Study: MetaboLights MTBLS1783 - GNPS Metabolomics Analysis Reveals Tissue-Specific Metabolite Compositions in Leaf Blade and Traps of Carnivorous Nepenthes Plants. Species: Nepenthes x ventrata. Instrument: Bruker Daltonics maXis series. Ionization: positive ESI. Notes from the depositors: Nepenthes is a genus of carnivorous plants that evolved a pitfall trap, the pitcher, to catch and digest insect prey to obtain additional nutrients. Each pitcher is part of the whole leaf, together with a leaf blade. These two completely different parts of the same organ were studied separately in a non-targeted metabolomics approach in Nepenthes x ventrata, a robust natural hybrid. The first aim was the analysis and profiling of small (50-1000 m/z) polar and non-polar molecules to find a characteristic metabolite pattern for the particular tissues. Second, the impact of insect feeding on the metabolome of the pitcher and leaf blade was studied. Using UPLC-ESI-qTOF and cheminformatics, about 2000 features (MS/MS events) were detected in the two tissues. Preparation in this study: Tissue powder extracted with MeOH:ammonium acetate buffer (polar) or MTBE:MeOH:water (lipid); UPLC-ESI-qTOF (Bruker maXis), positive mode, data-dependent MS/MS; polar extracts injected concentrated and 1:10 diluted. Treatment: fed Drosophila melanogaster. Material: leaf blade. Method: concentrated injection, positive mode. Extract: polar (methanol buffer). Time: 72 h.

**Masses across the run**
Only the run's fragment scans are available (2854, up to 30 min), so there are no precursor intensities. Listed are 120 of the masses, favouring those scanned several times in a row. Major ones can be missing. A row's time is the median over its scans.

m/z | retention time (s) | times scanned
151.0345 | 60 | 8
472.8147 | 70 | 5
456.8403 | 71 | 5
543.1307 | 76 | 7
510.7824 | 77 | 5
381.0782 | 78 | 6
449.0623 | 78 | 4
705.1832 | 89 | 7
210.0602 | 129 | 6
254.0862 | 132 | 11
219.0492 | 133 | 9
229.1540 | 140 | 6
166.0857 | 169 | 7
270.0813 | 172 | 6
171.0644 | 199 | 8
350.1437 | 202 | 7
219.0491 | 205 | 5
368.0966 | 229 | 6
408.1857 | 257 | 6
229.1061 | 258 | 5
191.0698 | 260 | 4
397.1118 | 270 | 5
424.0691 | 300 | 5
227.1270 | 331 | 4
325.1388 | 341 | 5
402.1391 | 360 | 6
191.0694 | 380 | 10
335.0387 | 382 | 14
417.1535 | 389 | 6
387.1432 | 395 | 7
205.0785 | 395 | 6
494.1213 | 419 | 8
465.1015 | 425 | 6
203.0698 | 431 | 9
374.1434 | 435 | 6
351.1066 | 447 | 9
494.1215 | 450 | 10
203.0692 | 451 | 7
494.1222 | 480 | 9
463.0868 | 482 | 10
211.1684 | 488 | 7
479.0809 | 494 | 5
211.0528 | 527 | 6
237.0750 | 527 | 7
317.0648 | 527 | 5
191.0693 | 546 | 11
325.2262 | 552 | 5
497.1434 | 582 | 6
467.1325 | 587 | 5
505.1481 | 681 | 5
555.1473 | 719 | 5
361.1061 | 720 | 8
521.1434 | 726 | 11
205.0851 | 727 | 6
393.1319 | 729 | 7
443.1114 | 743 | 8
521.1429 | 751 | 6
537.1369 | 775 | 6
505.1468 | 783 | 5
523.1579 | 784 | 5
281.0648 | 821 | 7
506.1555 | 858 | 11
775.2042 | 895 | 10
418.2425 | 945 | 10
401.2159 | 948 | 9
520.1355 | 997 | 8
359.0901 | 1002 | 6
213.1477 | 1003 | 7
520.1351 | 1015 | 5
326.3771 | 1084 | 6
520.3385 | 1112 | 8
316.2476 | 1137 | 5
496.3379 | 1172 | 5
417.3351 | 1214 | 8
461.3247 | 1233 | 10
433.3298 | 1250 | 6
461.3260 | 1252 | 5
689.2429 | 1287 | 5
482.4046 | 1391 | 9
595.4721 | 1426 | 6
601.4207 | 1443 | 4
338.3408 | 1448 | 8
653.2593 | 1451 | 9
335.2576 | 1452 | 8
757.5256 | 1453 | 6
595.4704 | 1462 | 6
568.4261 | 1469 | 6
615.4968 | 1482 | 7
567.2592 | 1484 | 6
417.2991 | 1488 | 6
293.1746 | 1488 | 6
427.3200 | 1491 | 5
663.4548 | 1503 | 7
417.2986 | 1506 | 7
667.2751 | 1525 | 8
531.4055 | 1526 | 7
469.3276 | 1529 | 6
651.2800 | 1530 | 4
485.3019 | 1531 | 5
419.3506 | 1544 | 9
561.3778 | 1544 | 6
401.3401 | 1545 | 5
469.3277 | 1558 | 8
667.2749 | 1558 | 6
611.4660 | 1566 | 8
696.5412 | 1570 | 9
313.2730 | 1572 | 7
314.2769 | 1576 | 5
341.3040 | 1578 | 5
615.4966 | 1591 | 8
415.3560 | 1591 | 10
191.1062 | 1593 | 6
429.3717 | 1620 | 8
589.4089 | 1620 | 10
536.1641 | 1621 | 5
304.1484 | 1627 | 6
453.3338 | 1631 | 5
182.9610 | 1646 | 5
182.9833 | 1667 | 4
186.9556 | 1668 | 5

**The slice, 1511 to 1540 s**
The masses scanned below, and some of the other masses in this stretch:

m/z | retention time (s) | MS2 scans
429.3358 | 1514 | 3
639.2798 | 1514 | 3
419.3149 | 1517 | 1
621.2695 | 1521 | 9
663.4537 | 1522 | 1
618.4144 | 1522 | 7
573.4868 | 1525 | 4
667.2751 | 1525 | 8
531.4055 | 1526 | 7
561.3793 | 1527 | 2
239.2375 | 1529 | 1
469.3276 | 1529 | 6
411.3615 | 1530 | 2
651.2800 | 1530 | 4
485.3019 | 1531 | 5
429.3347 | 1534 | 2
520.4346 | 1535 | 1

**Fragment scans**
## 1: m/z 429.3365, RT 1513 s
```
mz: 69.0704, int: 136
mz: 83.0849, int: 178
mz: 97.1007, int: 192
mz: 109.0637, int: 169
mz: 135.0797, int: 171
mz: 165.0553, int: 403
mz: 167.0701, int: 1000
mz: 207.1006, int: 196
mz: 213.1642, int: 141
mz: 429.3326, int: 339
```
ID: The ion is C28H45O3+. A better scan would help confirm this.
Fragment ions:
- 69.0704: C5H9+
- 83.0849: C6H11+
- 97.1007: C7H13+
- 109.0637: C7H9O+
- 135.0797: C9H11O+
- 165.0553: C9H9O3+
- 167.0701: C9H11O3+
- 207.1006: C12H15O3+
- 213.1642: C16H21+
- 429.3326: C28H45O3+ (precursor)

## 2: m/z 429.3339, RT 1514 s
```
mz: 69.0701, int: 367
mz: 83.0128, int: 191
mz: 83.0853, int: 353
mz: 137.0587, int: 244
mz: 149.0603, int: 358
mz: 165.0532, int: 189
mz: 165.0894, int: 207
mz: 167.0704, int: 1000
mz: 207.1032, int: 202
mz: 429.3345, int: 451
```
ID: Ion formula probably C28H45O3+.
Fragment ions:
- 69.0701: C5H9+
- 83.0128: C4H3O2+
- 83.0853: C6H11+
- 137.0587: C8H9O2+
- 149.0603: C9H9O2+
- 167.0704: C9H11O3+
- 429.3345: C28H45O3+ (precursor)

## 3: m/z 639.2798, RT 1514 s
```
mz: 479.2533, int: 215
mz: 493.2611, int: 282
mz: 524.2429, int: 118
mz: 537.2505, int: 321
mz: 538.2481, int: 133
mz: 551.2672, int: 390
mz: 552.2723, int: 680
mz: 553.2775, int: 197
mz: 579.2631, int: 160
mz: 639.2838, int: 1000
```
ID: Ion formula probably C36H39N4O7+.
Fragment ions:
- 479.2533: C28H35N2O5+
- 493.2611: C31H33N4O2+
- 524.2429: C33H34NO5+
- 537.2505: C32H33N4O4+
- 538.2481: C33H34N2O5+•
- 551.2672: C33H35N4O4+
- 639.2838: C36H39N4O7+ (precursor)

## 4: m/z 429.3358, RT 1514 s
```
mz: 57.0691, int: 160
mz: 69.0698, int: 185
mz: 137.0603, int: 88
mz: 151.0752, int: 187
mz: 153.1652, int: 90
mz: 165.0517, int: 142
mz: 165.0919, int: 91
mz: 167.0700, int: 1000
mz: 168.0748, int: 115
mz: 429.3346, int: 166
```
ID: The ion is C28H45O3+.
Fragment ions:
- 57.0691: C4H9+
- 69.0698: C5H9+
- 137.0603: C8H9O2+
- 151.0752: C9H11O2+
- 167.0700: C9H11O3+
- 429.3346: C28H45O3+ (precursor)

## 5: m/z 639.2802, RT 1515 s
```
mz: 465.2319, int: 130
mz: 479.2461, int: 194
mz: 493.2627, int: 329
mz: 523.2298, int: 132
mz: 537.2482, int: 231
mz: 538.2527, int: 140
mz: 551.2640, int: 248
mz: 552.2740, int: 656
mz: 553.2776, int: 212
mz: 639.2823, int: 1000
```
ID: Ion formula probably C36H39N4O7+. Likely class: Tetrapyrroles and derivatives.
Fragment ions:
- 479.2461: C35H31N2+
- 537.2482: C32H33N4O4+
- 551.2640: C33H35N4O4+
- 552.2740: C35H38NO5+
- 639.2823: C36H39N4O7+ (precursor)

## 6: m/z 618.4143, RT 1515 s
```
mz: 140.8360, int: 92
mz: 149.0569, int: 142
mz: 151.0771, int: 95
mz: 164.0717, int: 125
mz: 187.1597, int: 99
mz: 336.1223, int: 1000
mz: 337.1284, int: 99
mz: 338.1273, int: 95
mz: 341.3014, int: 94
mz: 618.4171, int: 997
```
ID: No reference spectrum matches. No formula scored well.

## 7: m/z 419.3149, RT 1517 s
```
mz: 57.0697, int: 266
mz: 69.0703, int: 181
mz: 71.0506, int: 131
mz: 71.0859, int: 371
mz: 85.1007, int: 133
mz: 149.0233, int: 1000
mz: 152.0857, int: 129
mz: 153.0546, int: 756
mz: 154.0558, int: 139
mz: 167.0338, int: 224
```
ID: The ion is C26H43O4+. Likely class: Benzene and substituted derivatives.
Possible structures for C26H42O4 [M+H]+ (probability):
- Diisononyl phthalate, CC(C)CCCCCCOC(=O)c1ccccc1C(=O)OCCCCCCC(C)C 10%
- bis(4,6-dimethylheptyl) benzene-1,2-dicarboxylate, CC(C)CC(C)CCCOC(=O)c1ccccc1C(=O)OCCCC(C)CC(C)C 8%
- bis(3,4,5-trimethylhexyl) benzene-1,2-dicarboxylate, CC(C)C(C)C(C)CCOC(=O)c1ccccc1C(=O)OCCC(C)C(C)C(C)C 8%
- CCCCC(C)CCCOC(=O)c1ccccc1C(=O)OCCCCCCC(C)C 5%
- bis(5-ethylheptyl) benzene-1,2-dicarboxylate, CCC(CC)CCCCOC(=O)c1ccccc1C(=O)OCCCCC(CC)CC 4%
- not listed 65%
Fragment ions:
- 57.0697: C4H9+
- 69.0703: C5H9+
- 71.0859: C5H11+
- 85.1007: C6H13+
- 149.0233: C8H5O3+
- 153.0546: C8H9O3+
- 167.0338: C8H7O4+

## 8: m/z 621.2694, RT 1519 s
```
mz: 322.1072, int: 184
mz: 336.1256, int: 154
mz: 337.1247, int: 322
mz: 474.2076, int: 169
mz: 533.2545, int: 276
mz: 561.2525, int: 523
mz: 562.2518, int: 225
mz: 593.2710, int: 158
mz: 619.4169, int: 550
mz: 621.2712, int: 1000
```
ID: Ion formula probably C36H37N4O6+. A better scan would help confirm this.

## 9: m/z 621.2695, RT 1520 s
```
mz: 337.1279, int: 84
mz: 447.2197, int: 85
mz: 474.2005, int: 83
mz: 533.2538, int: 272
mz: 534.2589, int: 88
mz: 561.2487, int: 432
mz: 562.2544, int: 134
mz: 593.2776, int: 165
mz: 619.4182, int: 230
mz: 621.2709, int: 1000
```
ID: Ion C36H37N4O6+, likely [M+H]+ of C36H36N4O6; structure open. Likely class: Tetrapyrroles and derivatives. A better scan would help confirm this.
Fragment ions:
- 337.1279: C18H17N4O3+
- 447.2197: C31H29NO2+•
- 474.2005: C27H28N3O5+
- 533.2538: C33H33N4O3+
- 561.2487: C34H33N4O4+
- 593.2776: C35H37N4O5+
- 621.2709: C36H37N4O6+ (precursor)

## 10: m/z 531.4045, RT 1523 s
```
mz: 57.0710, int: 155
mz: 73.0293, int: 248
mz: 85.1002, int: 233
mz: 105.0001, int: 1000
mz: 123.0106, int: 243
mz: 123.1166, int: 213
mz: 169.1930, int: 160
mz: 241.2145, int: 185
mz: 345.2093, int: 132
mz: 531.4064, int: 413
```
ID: Ion C30H59O5S+, likely [M+H]+ of C30H58O5S; structure open. Likely class: Carboxylic acids and derivatives.
Possible structures for C30H58O5S [M+H]+ (probability):
- Didodecyl 3,3'-sulphinylbispropionate, CCCCCCCCCCCCOC(=O)CC[S+]([O-])CCC(=O)OCCCCCCCCCCCC 21%
- CCCCCCCCCCCCOC(=O)CCSCCC(=O)OCCCCCCC(O)CCCCC 8%
- not listed 71%
Fragment ions:
- 85.1002: C6H13+
- 105.0001: C3H5O2S+
- 123.0106: C3H7O3S+
- 123.1166: C9H15+
- 241.2145: C15H29O2+
- 345.2093: C18H33O4S+
- 531.4064: C30H59O5S+ (precursor)

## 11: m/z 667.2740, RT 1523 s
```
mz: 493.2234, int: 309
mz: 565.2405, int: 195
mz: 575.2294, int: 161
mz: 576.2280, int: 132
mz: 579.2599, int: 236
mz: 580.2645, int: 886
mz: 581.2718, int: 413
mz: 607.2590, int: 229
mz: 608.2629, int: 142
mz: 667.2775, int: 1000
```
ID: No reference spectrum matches. No formula scored well. Losses from the precursor: C3H2O3 to 581.2718.

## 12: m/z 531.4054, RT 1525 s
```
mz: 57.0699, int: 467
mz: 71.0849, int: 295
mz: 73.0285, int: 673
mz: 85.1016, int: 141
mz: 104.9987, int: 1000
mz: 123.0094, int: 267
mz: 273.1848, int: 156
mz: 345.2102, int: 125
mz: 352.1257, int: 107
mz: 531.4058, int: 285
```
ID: The ion is C30H59O5S+. A better scan would help confirm this.
Fragment ions:
- 57.0699: C4H9+
- 71.0849: C5H11+
- 73.0285: C3H5O2+
- 85.1016: C6H13+
- 273.1848: C18H25O2+
- 345.2102: C18H33O4S+
- 531.4058: C30H59O5S+ (precursor)

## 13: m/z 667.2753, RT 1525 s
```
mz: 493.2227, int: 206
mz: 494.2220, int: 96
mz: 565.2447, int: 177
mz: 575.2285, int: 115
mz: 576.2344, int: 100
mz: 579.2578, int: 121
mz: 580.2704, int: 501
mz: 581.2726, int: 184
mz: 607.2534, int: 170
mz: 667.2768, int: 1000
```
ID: Ion formula probably C37H39N4O8+. This spectrum alone may not be enough to confirm it.
Fragment ions:
- 494.2220: C34H28N3O+
- 565.2447: C33H33N4O5+
- 575.2285: C34H31N4O5+
- 579.2578: C34H35N4O5+
- 580.2704: C36H38NO6+
- 607.2534: C35H35N4O6+
- 667.2768: C37H39N4O8+ (precursor)

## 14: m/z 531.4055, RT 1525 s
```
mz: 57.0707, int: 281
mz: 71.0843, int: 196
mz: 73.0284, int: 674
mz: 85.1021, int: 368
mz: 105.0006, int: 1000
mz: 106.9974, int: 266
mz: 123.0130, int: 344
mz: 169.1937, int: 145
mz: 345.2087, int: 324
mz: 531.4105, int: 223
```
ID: Likely CCCCCCCCCCCCOC(=O)CCSCCC(=O)OCCCCCCC(O)CCCCC or a close isomer (C30H58O5S, [M+H]+). Likely class: Carboxylic acids and derivatives.
Fragment ions:
- 57.0707: C4H9+
- 73.0284: C3H5O2+
- 105.0006: C3H5O2S+
- 106.9974: C2H3O5+
- 169.1937: C12H25+
- 345.2087: C18H33O4S+
- 531.4105: C30H59O5S+ (precursor)

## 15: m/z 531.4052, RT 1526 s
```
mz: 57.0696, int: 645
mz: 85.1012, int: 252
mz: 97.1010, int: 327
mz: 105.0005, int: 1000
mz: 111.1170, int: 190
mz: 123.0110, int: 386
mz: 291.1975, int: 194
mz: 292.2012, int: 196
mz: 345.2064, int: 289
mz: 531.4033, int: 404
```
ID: Likely CCCCCCCCCCCCOC(=O)CCSCCC(=O)OCCCCCCC(O)CCCCC or a close isomer (C30H58O5S, [M+H]+). Likely class: Carboxylic acids and derivatives.
Possible structures for C30H58O5S [M+H]+ (probability):
- CCCCCCCCCCCCOC(=O)CCSCCC(=O)OCCCCCCC(O)CCCCC 8%
- Didodecyl 3,3'-sulphinylbispropionate, CCCCCCCCCCCCOC(=O)CC[S+]([O-])CCC(=O)OCCCCCCCCCCCC 5%
- not listed 87%
Fragment ions:
- 57.0696: C4H9+
- 85.1012: C6H13+
- 97.1010: C7H13+
- 105.0005: C3H5O2S+
- 111.1170: C8H15+
- 123.0110: C3H7O3S+
- 291.1975: C15H31O3S+
- 292.2012: C18H28O3+•

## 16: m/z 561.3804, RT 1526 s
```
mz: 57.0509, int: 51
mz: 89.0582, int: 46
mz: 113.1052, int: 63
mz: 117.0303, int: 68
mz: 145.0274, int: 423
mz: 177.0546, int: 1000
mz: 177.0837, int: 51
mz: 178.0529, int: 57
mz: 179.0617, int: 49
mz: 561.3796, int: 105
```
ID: [M+H]+ of C33H52O7; best candidate, uncertain: COc1cc(C=CC(=O)OCC2COC(=O)CCCCCCCCCCCCCCCCCCCO2)ccc1O. A better scan would help confirm this.
Possible structures for C33H52O7 [M+H]+ (probability):
- COc1cc(C=CC(=O)OCC2COC(=O)CCCCCCCCCCCCCCCCCCCO2)ccc1O 69%
- not listed 31%
Fragment ions:
- 145.0274: C9H5O2+
- 177.0546: C10H9O3+
- 561.3796: C33H53O7+ (precursor)

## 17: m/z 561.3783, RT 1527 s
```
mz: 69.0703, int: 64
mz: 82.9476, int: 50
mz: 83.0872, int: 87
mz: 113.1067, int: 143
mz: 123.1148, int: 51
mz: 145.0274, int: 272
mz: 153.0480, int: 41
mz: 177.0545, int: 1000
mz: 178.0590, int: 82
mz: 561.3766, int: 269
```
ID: [M+H]+ of C33H52O7, probably COc1cc(C=CC(=O)OCC2COC(=O)CCCCCCCCCCCCCCCCCCCO2)ccc1O.
Possible structures for C33H52O7 [M+H]+ (probability):
- COc1cc(C=CC(=O)OCC2COC(=O)CCCCCCCCCCCCCCCCCCCO2)ccc1O 70%
- not listed 30%
Fragment ions:
- 69.0703: C5H9+
- 145.0274: C9H5O2+
- 177.0545: C10H9O3+ feruloyl acylium
- 561.3766: C33H53O7+ (precursor)

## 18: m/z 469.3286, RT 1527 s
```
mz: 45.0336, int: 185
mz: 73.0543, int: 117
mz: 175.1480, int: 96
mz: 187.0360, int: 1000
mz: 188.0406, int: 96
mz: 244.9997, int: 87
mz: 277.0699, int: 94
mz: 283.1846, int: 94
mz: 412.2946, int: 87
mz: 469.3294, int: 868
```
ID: The ion is C28H46NaO4+. This ion alone may not settle the call.
Fragment ions:
- 45.0336: C2H5O+
- 175.1480: C13H19+
- 187.0360: C9H8NaO3+
- 469.3294: C28H46NaO4+ (precursor)

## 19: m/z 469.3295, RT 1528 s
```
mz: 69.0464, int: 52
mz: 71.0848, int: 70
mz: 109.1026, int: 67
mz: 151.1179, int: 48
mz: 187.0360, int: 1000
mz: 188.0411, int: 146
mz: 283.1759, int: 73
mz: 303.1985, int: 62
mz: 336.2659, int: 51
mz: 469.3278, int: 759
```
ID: Ion formula probably C30H45O4+. A better scan would help confirm this. Some main peaks are unassigned, so the spectrum may be mixed.

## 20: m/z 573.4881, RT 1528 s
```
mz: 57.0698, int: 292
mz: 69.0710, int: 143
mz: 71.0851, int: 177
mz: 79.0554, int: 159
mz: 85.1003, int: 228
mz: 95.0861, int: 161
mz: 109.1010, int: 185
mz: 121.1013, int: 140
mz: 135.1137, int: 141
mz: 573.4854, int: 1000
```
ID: Ion formula probably C37H65O4+.
Fragment ions:
- 57.0698: C4H9+
- 71.0851: C5H11+
- 85.1003: C6H13+
- 95.0861: C7H11+
- 109.1010: C8H13+
- 121.1013: C9H13+
- 573.4854: C37H65O4+ (precursor)

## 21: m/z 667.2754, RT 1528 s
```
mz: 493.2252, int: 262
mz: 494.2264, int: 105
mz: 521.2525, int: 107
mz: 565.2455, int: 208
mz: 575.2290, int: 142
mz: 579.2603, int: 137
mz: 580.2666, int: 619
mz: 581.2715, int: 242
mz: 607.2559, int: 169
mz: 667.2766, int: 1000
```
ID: Ion formula probably C37H39N4O8+. This spectrum alone may not be enough to confirm it.
Fragment ions:
- 565.2455: C33H33N4O5+
- 575.2290: C34H31N4O5+
- 579.2603: C34H35N4O5+
- 607.2559: C35H35N4O6+
- 667.2766: C37H39N4O8+ (precursor)

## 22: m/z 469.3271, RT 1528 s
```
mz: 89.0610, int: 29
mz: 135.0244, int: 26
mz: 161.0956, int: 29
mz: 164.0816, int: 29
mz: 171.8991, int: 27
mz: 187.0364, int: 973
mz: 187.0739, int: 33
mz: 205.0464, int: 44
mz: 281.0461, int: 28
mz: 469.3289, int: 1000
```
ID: Ion formula probably C30H45O4+. A better scan would help confirm this.

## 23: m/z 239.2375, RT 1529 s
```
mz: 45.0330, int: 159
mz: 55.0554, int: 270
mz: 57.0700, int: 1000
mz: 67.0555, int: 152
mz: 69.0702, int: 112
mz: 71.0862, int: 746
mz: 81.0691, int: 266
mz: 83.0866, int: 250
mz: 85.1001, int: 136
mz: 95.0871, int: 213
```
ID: The ion is C16H31O+. Likely class: Fatty Acyls.
Fragment ions:
- 45.0330: C2H5O+
- 57.0700: C4H9+
- 69.0702: C5H9+
- 71.0862: C5H11+
- 81.0691: C6H9+
- 85.1001: C6H13+

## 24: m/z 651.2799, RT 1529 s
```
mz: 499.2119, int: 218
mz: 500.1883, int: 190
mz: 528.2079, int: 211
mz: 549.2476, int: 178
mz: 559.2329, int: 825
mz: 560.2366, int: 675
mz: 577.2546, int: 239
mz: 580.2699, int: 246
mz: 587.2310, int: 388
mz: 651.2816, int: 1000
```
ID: Ion formula probably C37H39N4O7+.
Fragment ions:
- 500.1883: C36H24N2O+•
- 549.2476: C33H33N4O4+
- 559.2329: C34H31N4O4+
- 560.2366: C31H34N3O7+
- 580.2699: C36H38NO6+
- 587.2310: C35H31N4O5+
- 651.2816: C37H39N4O7+ (precursor)

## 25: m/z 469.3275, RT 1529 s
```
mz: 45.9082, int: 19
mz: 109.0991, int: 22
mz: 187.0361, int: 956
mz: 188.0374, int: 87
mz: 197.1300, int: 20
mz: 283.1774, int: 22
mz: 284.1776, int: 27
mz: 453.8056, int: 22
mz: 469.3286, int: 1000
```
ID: Ion formula probably C30H45O4+. A better scan would help confirm this.

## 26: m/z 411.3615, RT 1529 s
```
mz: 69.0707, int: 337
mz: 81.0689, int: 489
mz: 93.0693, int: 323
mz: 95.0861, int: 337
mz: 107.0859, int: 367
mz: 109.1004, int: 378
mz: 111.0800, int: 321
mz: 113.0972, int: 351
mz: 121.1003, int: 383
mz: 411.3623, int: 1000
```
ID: The ion is C29H47O+. Likely class: Steroids and steroid derivatives.
Possible structures for C29H46O [M+H]+ (probability):
- C=C(CCC(C)C1CC=C2C3=C(CCC21C)C1(C)C(C)CC(O)CC1CC3)C(C)C 5%
- 4alpha-methyl-5alpha-ergosta-8,14,24(28)-trien-3beta-ol, C=C(CCC(C)C1CC=C2C3=C(CCC21C)C1(C)CCC(O)C(C)C1CC3)C(C)C 4%
- 4,4-Dimethylcholesta-8,14,24-trienol, CC(C)=CCCC(C)C1CC=C2C3=C(CCC21C)C1(C)CCC(O)C(C)(C)C1CC3 3%
- not listed 88%
Fragment ions:
- 69.0707: C5H9+
- 81.0689: C6H9+
- 93.0693: C7H9+
- 95.0861: C7H11+
- 107.0859: C8H11+
- 109.1004: C8H13+
- 111.0800: C7H11O+
- 121.1003: C9H13+
- 411.3623: C29H47O+ (precursor)

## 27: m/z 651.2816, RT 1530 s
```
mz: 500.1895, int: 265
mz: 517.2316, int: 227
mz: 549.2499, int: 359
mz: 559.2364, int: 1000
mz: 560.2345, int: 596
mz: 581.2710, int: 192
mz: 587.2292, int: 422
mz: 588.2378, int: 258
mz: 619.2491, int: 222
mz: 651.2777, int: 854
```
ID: Ion formula probably C37H39N4O7+. A better scan would help confirm this.
Fragment ions:
- 500.1895: C36H24N2O+•
- 517.2316: C30H33N2O6+
- 549.2499: C33H33N4O4+
- 559.2364: C36H33NO5+•
- 587.2292: C35H31N4O5+
- 651.2777: C37H39N4O7+ (precursor)

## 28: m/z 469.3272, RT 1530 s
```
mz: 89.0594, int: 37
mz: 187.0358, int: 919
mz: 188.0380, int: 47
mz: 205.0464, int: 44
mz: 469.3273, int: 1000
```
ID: Ion formula probably C30H45O4+. A better scan would help confirm this.

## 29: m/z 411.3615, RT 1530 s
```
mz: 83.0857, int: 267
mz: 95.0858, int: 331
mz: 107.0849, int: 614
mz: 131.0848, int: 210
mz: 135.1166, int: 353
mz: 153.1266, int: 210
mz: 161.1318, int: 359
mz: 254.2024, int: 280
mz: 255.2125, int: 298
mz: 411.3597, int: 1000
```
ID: The ion is C29H47O+.
Fragment ions:
- 83.0857: C6H11+
- 95.0858: C7H11+
- 107.0849: C8H11+
- 131.0848: C10H11+
- 135.1166: C10H15+
- 153.1266: C10H17O+
- 161.1318: C12H17+
- 254.2024: C19H26+•
- 411.3597: C29H47O+ (precursor)

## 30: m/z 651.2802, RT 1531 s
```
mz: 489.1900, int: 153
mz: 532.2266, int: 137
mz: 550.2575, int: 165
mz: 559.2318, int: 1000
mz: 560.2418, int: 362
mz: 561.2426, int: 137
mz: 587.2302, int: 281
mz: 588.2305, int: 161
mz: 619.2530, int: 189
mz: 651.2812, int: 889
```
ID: Ion formula probably C37H39N4O7+. A better scan would help confirm this.
Fragment ions:
- 532.2266: C36H28N4O+•
- 550.2575: C35H36NO5+
- 559.2318: C34H31N4O4+
- 560.2418: C36H34NO5+
- 587.2302: C35H31N4O5+
- 619.2530: C36H35N4O6+
- 651.2812: C37H39N4O7+ (precursor)

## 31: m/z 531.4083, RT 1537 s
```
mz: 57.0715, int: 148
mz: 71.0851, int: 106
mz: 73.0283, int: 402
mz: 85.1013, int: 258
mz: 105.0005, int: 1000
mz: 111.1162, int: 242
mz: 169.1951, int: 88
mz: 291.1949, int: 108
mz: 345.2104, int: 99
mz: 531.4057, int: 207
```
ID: Likely CCCCCCCCCCCCOC(=O)CCSCCC(=O)OCCCCCCC(O)CCCCC or a close isomer (C30H58O5S, [M+H]+). Likely class: Carboxylic acids and derivatives.
Fragment ions:
- 71.0851: C5H11+
- 73.0283: C3H5O2+
- 85.1013: C6H13+
- 105.0005: C3H5O2S+
- 111.1162: C8H15+
- 169.1951: C12H25+
- 291.1949: C18H27O3+
- 345.2104: C18H33O4S+
- 531.4057: C30H59O5S+ (precursor)

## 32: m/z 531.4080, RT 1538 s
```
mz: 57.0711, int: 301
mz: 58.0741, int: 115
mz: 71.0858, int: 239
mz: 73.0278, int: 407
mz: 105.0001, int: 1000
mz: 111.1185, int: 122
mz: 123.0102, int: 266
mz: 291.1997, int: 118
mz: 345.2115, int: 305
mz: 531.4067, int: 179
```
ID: [M+H]+ of C30H58O5S; a weak lead is CCCCCCCCCCCCOC(=O)CCSCCC(=O)OCCCCCCC(O)CCCCC or something close to it. A better scan would help confirm this.
Possible structures for C30H58O5S [M+H]+ (probability):
- CCCCCCCCCCCCOC(=O)CCSCCC(=O)OCCCCCCC(O)CCCCC 20%
- Didodecyl 3,3'-sulphinylbispropionate, CCCCCCCCCCCCOC(=O)CC[S+]([O-])CCC(=O)OCCCCCCCCCCCC 15%
- CCCCCCCCCCCCOC(=O)CCSCC(O)C(=O)OCCCCCCCCCCCC 3%
- not listed 62%
Fragment ions:
- 71.0858: C5H11+
- 73.0278: C3H5O2+
- 105.0001: C3H5O2S+
- 123.0102: C3H7O3S+
- 291.1997: C15H31O3S+
- 531.4067: C30H59O5S+ (precursor)

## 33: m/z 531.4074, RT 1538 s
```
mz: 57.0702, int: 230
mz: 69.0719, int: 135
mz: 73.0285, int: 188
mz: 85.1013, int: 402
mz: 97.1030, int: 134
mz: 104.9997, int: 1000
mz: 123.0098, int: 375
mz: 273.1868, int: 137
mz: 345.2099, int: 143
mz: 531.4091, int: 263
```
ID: Likely CCCCCCCCCCCCOC(=O)CCSCCC(=O)OCCCCCCC(O)CCCCC or a close isomer (C30H58O5S, [M+H]+). Likely class: Carboxylic acids and derivatives.
Possible structures for C30H58O5S [M+H]+ (probability):
- CCCCCCCCCCCCOC(=O)CCSCCC(=O)OCCCCCCC(O)CCCCC 22%
- Didodecyl 3,3'-sulphinylbispropionate, CCCCCCCCCCCCOC(=O)CC[S+]([O-])CCC(=O)OCCCCCCCCCCCC 16%
- CCCCCCCCCCCCOC(=O)CCSCC(O)C(=O)OCCCCCCCCCCCC 4%
- not listed 58%
Fragment ions:
- 57.0702: C4H9+
- 73.0285: C3H5O2+
- 85.1013: C6H13+
- 104.9997: C3H5O2S+
- 123.0098: C3H7O3S+
- 273.1868: C15H29O2S+
- 345.2099: C18H33O4S+
- 531.4091: C30H59O5S+ (precursor)

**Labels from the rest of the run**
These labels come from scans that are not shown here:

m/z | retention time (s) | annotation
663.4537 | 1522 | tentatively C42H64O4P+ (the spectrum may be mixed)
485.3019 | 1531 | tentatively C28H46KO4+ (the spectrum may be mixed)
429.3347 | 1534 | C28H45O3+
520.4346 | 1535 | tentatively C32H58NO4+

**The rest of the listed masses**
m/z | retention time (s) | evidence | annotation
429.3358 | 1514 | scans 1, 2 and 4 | probably C28H45O3+
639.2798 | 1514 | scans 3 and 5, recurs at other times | tentatively C36H39N4O7+ (perhaps background, or a peak's tail)
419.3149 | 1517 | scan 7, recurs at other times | C26H43O4+ (perhaps background, or a peak's tail)
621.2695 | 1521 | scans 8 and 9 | probably C36H36N4O6 [M+H]+
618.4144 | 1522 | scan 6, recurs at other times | not assigned (perhaps background, or a peak's tail)
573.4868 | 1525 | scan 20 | tentatively C37H65O4+
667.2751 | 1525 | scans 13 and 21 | tentatively C37H39N4O8+
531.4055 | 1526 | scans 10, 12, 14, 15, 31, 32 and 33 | likely CCCCCCCCCCCCOC(=O)CCSCCC(=O)OCCCCCCC(O)CCCCC or an isomer, C30H58O5S [M+H]+, usually a lab contaminant
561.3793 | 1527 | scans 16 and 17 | likely COc1cc(C=CC(=O)OCC2COC(=O)CCCCCCCCCCCCCCCCCCCO2)ccc1O, C33H52O7 [M+H]+
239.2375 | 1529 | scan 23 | C16H31O+
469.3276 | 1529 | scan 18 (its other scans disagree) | probably C28H46NaO4+
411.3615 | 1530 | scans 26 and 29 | C29H47O+
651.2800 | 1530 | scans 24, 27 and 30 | tentatively C37H39N4O7+